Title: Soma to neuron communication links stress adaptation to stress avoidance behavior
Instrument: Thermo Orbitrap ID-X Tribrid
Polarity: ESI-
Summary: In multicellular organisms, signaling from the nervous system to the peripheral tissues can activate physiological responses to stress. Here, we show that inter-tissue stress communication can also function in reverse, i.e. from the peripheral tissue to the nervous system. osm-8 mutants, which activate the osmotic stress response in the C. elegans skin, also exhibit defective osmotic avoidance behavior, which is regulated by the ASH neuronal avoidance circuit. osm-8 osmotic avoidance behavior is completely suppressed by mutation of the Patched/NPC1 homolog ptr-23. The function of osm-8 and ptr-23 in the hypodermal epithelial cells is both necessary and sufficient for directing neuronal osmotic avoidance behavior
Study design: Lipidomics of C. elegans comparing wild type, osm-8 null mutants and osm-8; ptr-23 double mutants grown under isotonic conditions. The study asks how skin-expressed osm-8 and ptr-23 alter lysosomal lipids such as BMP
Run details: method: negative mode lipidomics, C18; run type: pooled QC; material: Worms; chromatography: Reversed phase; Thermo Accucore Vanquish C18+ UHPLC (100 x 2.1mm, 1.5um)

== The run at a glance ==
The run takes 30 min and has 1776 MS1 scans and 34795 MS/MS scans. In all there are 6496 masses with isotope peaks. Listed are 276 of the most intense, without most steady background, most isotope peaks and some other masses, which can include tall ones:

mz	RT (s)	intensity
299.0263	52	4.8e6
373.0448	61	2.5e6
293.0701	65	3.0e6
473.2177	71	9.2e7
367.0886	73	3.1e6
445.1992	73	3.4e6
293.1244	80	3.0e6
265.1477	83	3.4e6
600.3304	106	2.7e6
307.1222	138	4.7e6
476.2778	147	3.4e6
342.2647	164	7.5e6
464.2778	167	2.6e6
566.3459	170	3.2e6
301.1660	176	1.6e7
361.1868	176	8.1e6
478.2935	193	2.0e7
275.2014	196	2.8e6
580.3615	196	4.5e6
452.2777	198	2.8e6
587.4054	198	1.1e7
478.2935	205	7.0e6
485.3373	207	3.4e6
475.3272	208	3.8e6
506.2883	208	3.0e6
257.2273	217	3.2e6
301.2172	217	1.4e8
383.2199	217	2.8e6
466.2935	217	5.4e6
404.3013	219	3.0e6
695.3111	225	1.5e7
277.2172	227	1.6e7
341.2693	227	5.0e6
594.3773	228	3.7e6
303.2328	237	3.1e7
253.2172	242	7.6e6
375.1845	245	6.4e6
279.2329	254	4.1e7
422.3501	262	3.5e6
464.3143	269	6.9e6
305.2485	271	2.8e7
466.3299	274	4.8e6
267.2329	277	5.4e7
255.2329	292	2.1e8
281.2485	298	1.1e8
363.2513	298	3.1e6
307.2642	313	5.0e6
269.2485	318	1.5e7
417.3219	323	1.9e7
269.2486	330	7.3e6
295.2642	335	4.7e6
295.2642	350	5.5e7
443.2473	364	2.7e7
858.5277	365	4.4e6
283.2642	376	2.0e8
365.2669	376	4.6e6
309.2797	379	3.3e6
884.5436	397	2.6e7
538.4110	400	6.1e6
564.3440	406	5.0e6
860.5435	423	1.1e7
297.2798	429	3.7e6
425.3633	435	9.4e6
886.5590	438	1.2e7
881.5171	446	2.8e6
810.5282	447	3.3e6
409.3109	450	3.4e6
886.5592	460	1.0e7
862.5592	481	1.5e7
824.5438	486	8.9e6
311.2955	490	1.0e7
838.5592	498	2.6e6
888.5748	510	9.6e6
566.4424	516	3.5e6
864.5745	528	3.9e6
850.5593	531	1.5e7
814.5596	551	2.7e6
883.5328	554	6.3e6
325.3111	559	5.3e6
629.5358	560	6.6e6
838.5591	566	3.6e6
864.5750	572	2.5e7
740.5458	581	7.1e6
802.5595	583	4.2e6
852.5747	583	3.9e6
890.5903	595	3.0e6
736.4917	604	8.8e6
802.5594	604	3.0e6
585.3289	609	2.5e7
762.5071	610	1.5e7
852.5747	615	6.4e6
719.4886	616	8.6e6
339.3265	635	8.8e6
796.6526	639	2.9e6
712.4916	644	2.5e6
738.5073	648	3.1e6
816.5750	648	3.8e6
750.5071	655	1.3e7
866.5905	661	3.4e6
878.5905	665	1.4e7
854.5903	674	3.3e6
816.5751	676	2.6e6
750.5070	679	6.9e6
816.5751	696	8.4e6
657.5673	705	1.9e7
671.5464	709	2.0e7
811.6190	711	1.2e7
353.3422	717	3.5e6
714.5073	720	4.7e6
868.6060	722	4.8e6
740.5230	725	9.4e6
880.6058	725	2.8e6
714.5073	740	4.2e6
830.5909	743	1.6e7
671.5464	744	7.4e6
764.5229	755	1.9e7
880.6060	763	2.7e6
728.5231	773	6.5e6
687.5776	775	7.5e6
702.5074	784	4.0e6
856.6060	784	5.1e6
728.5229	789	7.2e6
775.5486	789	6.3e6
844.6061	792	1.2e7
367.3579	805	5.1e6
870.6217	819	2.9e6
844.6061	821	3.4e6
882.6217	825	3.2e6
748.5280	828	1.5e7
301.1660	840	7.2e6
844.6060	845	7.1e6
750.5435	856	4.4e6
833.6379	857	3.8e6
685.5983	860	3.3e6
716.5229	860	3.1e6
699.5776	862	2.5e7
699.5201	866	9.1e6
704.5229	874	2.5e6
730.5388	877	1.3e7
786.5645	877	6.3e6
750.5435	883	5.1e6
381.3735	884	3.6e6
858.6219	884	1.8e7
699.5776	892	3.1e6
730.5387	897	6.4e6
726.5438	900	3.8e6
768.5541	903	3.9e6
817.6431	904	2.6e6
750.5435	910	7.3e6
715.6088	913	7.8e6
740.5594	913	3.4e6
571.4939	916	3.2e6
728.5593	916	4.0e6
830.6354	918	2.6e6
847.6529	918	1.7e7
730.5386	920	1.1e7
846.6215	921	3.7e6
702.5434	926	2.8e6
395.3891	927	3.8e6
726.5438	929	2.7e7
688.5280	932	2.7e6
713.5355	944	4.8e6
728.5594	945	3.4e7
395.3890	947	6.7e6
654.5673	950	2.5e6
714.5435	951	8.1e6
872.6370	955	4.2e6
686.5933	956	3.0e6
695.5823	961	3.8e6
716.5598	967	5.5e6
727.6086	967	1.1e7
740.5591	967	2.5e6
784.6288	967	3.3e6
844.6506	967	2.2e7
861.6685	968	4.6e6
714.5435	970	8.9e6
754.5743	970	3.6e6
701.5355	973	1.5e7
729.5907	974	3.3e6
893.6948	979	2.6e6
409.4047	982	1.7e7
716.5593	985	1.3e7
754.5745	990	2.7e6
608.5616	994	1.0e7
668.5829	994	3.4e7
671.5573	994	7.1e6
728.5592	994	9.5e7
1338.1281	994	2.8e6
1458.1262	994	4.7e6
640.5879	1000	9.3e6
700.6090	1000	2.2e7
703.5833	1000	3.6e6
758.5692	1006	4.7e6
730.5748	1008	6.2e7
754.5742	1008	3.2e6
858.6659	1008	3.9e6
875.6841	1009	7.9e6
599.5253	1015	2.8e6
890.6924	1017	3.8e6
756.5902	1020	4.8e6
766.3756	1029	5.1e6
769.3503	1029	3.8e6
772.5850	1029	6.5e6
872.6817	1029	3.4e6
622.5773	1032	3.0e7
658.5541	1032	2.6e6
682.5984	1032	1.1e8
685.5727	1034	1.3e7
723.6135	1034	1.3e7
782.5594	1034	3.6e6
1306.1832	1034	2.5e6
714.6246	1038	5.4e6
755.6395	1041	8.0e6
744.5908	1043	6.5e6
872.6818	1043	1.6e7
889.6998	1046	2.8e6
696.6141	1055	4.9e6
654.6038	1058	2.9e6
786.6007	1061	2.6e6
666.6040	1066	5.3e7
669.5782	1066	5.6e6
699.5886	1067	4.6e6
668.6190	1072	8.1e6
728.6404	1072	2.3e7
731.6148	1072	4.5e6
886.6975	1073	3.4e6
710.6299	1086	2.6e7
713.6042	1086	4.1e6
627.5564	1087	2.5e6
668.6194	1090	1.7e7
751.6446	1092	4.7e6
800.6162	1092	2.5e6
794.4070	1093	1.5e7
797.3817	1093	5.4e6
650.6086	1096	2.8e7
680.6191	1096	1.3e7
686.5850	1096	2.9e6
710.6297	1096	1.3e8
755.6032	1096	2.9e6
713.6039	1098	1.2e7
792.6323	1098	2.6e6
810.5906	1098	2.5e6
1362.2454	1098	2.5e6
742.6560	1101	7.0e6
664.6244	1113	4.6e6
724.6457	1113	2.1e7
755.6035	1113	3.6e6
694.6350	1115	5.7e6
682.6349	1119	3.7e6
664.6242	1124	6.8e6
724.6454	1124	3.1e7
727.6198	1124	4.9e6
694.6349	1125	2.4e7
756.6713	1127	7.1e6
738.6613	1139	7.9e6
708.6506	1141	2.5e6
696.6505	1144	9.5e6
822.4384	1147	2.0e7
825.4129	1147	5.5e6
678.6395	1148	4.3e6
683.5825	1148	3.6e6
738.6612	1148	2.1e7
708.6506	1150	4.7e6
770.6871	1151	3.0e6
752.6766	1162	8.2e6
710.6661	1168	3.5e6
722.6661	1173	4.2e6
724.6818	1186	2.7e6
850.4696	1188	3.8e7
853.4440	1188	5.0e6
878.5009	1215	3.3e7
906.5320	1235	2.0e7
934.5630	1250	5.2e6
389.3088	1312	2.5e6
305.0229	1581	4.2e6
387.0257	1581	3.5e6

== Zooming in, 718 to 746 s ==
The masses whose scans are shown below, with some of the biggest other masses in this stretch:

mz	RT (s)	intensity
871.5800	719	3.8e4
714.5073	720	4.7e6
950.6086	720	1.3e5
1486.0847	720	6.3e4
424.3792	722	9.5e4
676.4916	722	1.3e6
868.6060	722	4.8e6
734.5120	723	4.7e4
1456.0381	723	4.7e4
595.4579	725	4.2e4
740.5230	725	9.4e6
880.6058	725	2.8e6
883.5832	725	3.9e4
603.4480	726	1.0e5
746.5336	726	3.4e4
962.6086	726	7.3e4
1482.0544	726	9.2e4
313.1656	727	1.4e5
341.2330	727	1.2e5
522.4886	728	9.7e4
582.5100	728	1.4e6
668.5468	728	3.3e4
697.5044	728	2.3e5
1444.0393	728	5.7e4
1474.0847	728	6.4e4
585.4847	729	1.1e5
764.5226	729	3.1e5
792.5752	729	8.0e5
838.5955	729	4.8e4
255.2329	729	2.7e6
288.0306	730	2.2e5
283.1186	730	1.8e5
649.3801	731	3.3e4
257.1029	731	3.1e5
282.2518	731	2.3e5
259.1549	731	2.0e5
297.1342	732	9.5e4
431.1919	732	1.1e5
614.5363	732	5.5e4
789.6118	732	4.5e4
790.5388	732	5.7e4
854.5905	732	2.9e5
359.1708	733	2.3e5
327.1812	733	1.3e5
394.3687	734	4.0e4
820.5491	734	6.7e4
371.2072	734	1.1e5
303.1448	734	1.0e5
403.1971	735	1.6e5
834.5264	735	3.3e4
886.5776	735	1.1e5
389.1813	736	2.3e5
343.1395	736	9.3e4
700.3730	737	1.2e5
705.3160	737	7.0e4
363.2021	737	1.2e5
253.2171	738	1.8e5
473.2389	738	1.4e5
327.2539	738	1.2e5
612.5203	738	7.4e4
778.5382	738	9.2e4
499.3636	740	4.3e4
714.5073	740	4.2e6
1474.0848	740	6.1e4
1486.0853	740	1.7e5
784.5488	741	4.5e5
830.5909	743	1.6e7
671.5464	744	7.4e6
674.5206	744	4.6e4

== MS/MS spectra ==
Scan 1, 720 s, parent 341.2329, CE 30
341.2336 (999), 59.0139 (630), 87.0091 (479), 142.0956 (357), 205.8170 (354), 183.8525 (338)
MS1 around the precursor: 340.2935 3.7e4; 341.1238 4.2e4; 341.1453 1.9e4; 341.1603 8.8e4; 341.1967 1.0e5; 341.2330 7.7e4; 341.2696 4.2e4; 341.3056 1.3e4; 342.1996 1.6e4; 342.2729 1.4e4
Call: The ion is C19H33O5-. Estimated probability 0.91.
Peak assignments: m/z 59.0139 C2H3O2-; m/z 87.0091 C3H3O3-; m/z 341.2336 precursor

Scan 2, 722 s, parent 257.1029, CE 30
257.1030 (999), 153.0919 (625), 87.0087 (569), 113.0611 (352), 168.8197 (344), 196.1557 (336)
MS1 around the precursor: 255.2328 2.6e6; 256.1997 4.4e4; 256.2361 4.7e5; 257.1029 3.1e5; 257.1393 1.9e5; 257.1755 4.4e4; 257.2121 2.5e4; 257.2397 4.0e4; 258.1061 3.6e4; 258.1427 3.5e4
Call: The ion is C12H17O6-. Estimated probability 0.97.
Peak assignments: m/z 87.0087 C3H3O3-; m/z 113.0611 C6H9O2-; m/z 153.0919 C9H13O2-; m/z 257.1030 precursor

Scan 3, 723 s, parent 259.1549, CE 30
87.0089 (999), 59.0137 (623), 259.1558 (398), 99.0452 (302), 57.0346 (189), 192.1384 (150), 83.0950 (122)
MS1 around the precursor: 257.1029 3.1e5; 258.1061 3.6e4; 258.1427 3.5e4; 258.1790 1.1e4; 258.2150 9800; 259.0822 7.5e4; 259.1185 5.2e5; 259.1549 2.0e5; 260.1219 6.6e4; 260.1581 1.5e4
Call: The ion is C13H23O5-. Estimated probability 1.00.
Peak assignments: m/z 57.0346 C3H5O-; m/z 59.0137 C2H3O2-; m/z 87.0089 C3H3O3-; m/z 99.0452 C5H7O2-; m/z 259.1558 precursor

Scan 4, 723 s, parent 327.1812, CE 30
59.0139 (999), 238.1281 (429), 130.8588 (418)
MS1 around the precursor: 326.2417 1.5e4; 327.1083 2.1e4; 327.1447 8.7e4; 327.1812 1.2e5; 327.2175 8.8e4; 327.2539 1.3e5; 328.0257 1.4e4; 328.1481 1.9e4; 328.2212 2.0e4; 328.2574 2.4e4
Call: Best ion formula, uncertain: C17H27O6-. Estimated probability 0.69. The spectrum may be mixed.
Peak assignments: m/z 59.0139 C2H3O2-

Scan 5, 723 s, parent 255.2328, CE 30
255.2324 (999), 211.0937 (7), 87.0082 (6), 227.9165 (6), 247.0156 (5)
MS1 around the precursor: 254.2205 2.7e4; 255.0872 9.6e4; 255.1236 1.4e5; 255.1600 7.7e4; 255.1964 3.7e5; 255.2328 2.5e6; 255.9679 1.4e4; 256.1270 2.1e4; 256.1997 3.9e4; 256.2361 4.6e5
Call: Best ion formula, uncertain: C16H31O2-. A better scan would help confirm this.

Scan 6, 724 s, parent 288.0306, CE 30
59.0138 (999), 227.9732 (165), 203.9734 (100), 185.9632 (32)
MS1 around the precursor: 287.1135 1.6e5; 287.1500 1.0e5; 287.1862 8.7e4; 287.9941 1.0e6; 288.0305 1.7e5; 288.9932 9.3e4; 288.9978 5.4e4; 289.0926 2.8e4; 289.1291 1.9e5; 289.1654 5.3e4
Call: Ranked ion formulas (unconfirmed): C11H12Cl2N3O2- 0.26. The spectrum may be mixed.

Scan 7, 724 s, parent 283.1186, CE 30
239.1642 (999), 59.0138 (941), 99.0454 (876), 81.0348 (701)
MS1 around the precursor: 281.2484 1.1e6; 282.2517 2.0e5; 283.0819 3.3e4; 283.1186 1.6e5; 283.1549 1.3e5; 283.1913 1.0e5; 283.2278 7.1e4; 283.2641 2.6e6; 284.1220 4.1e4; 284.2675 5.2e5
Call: Best ion formula, uncertain: C14H19O6-. Estimated probability 0.89. The spectrum may be mixed.
Peak assignments: m/z 59.0138 C2H3O2-; m/z 81.0348 C5H5O-; m/z 99.0454 C5H7O2-

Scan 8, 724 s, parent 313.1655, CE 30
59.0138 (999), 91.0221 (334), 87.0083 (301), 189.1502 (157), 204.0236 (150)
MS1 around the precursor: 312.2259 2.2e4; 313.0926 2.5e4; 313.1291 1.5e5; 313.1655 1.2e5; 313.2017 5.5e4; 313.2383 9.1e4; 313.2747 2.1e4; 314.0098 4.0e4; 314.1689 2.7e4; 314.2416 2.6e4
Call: Best ion formula, uncertain: C16H25O6-. Estimated probability 0.89. The spectrum may be mixed.
Peak assignments: m/z 59.0138 C2H3O2-; m/z 87.0083 C3H3O3-; m/z 189.1502 C10H21O3-

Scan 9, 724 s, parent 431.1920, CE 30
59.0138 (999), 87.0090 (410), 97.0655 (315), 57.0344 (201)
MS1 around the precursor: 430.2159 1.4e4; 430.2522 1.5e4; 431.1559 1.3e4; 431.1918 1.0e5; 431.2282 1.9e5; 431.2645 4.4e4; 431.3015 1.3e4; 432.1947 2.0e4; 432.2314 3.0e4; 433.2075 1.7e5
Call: Best ion formula, uncertain: C20H31O10-. Estimated probability 0.83. The spectrum may be mixed.
Peak assignments: m/z 57.0344 C3H5O-; m/z 59.0138 C2H3O2-; m/z 87.0090 C3H3O3-; m/z 97.0655 C6H9O-

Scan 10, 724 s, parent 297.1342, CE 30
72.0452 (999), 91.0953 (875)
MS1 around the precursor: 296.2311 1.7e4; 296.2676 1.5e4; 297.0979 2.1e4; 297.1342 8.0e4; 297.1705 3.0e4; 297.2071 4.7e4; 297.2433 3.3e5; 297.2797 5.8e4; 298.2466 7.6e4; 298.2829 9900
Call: Best ion formula, uncertain: C15H21O6-. A better scan would help confirm this. The spectrum may be mixed.

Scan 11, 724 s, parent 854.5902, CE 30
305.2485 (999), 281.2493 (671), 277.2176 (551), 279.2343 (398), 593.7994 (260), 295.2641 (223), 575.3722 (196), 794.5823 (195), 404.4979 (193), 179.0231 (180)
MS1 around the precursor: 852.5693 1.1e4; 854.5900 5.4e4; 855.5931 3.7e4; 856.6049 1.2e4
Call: C47H85NO10P-; most likely C46H84NO8P as [M+HCOO]-. No structure assigned. Estimated probability 0.84.
Peak assignments: m/z 179.0231 C8H5NO4-•; m/z 277.2176 C18H29O2-; m/z 281.2493 C18H33O2-; m/z 295.2641 C19H35O2-; m/z 305.2485 C20H33O2-; m/z 575.3722 C30H56O8P-; m/z 794.5823 C46H83O8P-•

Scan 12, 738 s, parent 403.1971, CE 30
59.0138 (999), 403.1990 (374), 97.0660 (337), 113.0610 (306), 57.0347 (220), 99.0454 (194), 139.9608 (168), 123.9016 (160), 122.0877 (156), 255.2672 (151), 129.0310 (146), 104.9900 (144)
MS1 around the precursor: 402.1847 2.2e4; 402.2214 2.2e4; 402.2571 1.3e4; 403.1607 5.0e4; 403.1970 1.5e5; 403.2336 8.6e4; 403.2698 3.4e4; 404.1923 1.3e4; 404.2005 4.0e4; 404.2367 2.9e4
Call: The ion is C19H31O9-. Estimated probability 1.00.
Peak assignments: m/z 57.0347 C3H5O-; m/z 59.0138 C2H3O2-; m/z 97.0660 C6H9O-; m/z 99.0454 C5H7O2-; m/z 113.0610 C6H9O2-; m/z 403.1990 precursor

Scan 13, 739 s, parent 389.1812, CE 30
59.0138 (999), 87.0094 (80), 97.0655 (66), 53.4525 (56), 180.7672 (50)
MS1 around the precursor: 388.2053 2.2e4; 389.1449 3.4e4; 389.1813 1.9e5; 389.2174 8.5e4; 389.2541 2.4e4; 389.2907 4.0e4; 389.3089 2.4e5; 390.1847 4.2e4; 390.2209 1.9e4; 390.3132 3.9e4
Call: The ion is C18H29O9-. Estimated probability 0.98. The spectrum may be mixed.
Peak assignments: m/z 59.0138 C2H3O2-; m/z 87.0094 C3H3O3-; m/z 97.0655 C6H9O-

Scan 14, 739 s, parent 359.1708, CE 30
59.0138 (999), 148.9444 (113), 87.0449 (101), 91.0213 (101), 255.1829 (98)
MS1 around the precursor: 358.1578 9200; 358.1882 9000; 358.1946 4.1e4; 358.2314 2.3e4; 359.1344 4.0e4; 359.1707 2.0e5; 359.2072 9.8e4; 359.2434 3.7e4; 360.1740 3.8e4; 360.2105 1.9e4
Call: The ion is C17H27O8-. Estimated probability 0.94.
Peak assignments: m/z 59.0138 C2H3O2-; m/z 87.0449 C4H7O2-

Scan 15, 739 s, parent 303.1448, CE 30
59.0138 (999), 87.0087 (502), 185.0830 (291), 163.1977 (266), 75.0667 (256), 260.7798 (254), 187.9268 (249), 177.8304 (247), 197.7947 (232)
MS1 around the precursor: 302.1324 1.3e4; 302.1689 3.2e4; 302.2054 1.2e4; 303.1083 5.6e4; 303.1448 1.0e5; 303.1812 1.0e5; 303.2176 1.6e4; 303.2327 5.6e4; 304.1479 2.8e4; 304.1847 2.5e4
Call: The ion is C14H23O7-. A better scan would help confirm this. The spectrum may be mixed.

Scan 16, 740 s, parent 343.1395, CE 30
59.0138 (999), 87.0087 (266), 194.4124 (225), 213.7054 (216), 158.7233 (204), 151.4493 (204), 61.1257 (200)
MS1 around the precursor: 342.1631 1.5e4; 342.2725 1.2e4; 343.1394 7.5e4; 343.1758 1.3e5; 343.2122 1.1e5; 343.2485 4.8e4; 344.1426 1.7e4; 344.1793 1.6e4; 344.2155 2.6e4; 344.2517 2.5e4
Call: The ion is C16H23O8-. Estimated probability 0.98. The spectrum may be mixed.
Peak assignments: m/z 59.0138 C2H3O2-; m/z 87.0087 C3H3O3-

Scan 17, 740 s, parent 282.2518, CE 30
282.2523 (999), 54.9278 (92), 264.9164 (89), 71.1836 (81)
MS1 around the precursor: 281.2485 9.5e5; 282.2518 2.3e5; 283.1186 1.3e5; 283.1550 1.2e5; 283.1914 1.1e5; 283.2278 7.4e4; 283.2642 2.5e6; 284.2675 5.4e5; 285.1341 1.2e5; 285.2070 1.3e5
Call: Best ion formula, uncertain: C18H33O2-. What was isolated is the M+1 isotope of that ion.

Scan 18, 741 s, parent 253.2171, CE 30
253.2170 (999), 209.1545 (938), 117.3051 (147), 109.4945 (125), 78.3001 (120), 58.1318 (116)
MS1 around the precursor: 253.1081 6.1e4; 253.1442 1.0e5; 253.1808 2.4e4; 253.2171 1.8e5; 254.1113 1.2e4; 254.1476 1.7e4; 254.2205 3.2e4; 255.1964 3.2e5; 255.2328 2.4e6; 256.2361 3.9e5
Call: The ion is C16H29O2-. A better scan would help confirm this. Estimated probability 0.98. The spectrum may be mixed.
Peak assignments: m/z 209.1545 C13H21O2- loss of C3H8; m/z 253.2170 precursor

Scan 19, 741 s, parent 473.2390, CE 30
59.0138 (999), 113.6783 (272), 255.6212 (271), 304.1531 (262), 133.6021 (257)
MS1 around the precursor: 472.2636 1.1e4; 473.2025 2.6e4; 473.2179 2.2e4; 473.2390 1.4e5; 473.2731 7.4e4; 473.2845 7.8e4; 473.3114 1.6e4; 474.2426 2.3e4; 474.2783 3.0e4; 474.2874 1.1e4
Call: Best ion formula, uncertain: C23H37O10-. A better scan would help confirm this. Estimated probability 0.69. The spectrum may be mixed.
Peak assignments: m/z 59.0138 C2H3O2-

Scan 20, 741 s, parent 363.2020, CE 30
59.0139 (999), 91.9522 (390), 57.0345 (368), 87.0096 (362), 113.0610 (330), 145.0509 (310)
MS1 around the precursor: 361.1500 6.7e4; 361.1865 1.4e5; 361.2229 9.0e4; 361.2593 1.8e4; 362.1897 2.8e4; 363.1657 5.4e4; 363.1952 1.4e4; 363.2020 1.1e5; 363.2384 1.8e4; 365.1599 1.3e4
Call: Best ion formula, uncertain: C17H31O8-. Estimated probability 0.83.
Peak assignments: m/z 57.0345 C3H5O-; m/z 59.0139 C2H3O2-; m/z 87.0096 C3H3O3-; m/z 113.0610 C6H9O2-; m/z 145.0509 C6H9O4-

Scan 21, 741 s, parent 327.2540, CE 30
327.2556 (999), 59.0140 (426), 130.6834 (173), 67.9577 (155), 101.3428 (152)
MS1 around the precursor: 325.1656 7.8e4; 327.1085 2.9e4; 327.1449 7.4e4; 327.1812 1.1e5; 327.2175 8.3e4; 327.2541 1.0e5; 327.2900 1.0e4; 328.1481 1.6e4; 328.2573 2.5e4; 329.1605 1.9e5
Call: The ion is C19H35O4-. A better scan would help confirm this. The spectrum may be mixed.

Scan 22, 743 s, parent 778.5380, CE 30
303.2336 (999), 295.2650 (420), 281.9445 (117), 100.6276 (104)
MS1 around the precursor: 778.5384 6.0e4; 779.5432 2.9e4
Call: C44H77NO8P-; most likely C44H78NO8P as [M-H]-. No structure assigned. Estimated probability 0.73.
Peak assignments: m/z 295.2650 C19H35O2-; m/z 303.2336 C20H31O2-

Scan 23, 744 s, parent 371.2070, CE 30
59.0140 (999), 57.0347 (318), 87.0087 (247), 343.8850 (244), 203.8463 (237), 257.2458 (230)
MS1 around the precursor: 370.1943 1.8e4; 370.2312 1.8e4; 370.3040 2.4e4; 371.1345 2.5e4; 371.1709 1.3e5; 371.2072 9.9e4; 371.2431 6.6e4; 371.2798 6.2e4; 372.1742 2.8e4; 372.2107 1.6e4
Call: Best ion formula, uncertain: C19H31O7-. Estimated probability 0.90. The spectrum may be mixed.
Peak assignments: m/z 57.0347 C3H5O-; m/z 59.0140 C2H3O2-; m/z 87.0087 C3H3O3-

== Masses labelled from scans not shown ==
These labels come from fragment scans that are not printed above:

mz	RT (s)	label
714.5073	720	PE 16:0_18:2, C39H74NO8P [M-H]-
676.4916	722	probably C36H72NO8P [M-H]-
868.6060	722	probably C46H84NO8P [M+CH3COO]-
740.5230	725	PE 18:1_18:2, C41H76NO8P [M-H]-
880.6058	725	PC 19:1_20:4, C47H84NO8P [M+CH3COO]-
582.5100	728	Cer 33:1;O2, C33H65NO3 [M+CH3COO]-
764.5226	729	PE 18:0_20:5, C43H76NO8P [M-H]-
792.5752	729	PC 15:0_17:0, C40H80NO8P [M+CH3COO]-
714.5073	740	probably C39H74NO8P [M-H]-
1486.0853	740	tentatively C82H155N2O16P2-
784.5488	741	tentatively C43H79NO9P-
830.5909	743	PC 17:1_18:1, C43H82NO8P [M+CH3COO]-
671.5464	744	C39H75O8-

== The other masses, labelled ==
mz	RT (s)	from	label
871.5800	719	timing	probably [M+NO3]- of the molecule that gives 868.6060 (C46H84NO8P)
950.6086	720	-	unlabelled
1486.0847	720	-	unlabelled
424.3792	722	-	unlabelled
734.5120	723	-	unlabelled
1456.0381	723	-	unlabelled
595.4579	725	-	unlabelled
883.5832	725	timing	probably [M+NO3]- of the molecule that gives 880.6058 (PC 19:1_20:4)
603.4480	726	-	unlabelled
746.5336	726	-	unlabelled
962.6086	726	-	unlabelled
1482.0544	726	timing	probably [2M-H]- of the molecule that gives 740.5230 (PE 18:1_18:2)
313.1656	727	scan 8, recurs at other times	tentatively C16H25O6- (the spectrum may be mixed) (perhaps background, or a peak's tail)
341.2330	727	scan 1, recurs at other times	C19H33O5- (perhaps background, or a peak's tail)
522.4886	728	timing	probably [M-H]- of the molecule that gives 582.5100 (Cer 33:1;O2)
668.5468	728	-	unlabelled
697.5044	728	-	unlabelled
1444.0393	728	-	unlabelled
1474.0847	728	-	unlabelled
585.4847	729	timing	probably [M+NO3]- of the molecule that gives 582.5100 (Cer 33:1;O2)
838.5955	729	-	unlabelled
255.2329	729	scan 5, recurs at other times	tentatively C16H31O2- (perhaps background, or a peak's tail)
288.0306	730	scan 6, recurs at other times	unlabelled (perhaps background, or a peak's tail)
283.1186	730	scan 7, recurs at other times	tentatively C14H19O6- (the spectrum may be mixed) (perhaps background, or a peak's tail)
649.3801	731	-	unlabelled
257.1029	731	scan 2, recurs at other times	C12H17O6- (perhaps background, or a peak's tail)
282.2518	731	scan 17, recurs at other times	perhaps an isotope peak of C18H33O2- (perhaps background, or a peak's tail)
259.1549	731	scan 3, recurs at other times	C13H23O5- (perhaps background, or a peak's tail)
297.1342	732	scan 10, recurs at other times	tentatively C15H21O6- (the spectrum may be mixed) (perhaps background, or a peak's tail)
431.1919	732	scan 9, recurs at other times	tentatively C20H31O10- (the spectrum may be mixed) (perhaps background, or a peak's tail)
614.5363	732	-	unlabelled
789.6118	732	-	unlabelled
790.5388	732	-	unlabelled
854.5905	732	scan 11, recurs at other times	probably C46H84NO8P [M+HCOO]- (perhaps background, or a peak's tail)
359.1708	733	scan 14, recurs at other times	C17H27O8- (perhaps background, or a peak's tail)
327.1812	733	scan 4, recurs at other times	tentatively C17H27O6- (the spectrum may be mixed) (perhaps background, or a peak's tail)
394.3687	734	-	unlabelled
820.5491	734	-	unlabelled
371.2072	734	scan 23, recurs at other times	tentatively C19H31O7- (the spectrum may be mixed) (perhaps background, or a peak's tail)
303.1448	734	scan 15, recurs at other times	probably C14H23O7- (the spectrum may be mixed) (perhaps background, or a peak's tail)
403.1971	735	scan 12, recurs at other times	C19H31O9- (perhaps background, or a peak's tail)
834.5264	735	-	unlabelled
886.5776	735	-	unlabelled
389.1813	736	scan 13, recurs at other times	C18H29O9- (the spectrum may be mixed) (perhaps background, or a peak's tail)
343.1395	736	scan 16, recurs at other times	C16H23O8- (the spectrum may be mixed) (perhaps background, or a peak's tail)
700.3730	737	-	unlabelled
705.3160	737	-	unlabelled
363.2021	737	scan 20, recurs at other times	tentatively C17H31O8- (perhaps background, or a peak's tail)
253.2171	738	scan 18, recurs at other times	probably C16H29O2- (the spectrum may be mixed) (perhaps background, or a peak's tail)
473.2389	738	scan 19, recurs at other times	tentatively C23H37O10- (the spectrum may be mixed) (perhaps background, or a peak's tail)
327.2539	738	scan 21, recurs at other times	probably C19H35O4- (the spectrum may be mixed) (perhaps background, or a peak's tail)
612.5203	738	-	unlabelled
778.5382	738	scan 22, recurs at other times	probably C44H78NO8P [M-H]- (perhaps background, or a peak's tail)
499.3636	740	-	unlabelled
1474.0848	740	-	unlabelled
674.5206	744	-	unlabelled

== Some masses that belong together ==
- At 722 s, 2 masses probably come from one molecule, C46H84NO8P: 868.6060 [M+CH3COO]- and 871.5800 [M+NO3]-.
- At 725 s, 2 masses probably come from one molecule, PE 18:1_18:2 (C41H76NO8P): 740.5230 [M-H]- and 1482.0544 [2M-H]-.
- At 725 s, 2 masses probably come from one molecule, PC 19:1_20:4 (C47H84NO8P): 880.6058 [M+CH3COO]- and 883.5832 [M+NO3]-.
- At 728 s, 3 masses probably come from one molecule, Cer 33:1;O2 (C33H65NO3): 582.5100 [M+CH3COO]-, 522.4886 [M-H]- and 585.4847 [M+NO3]-.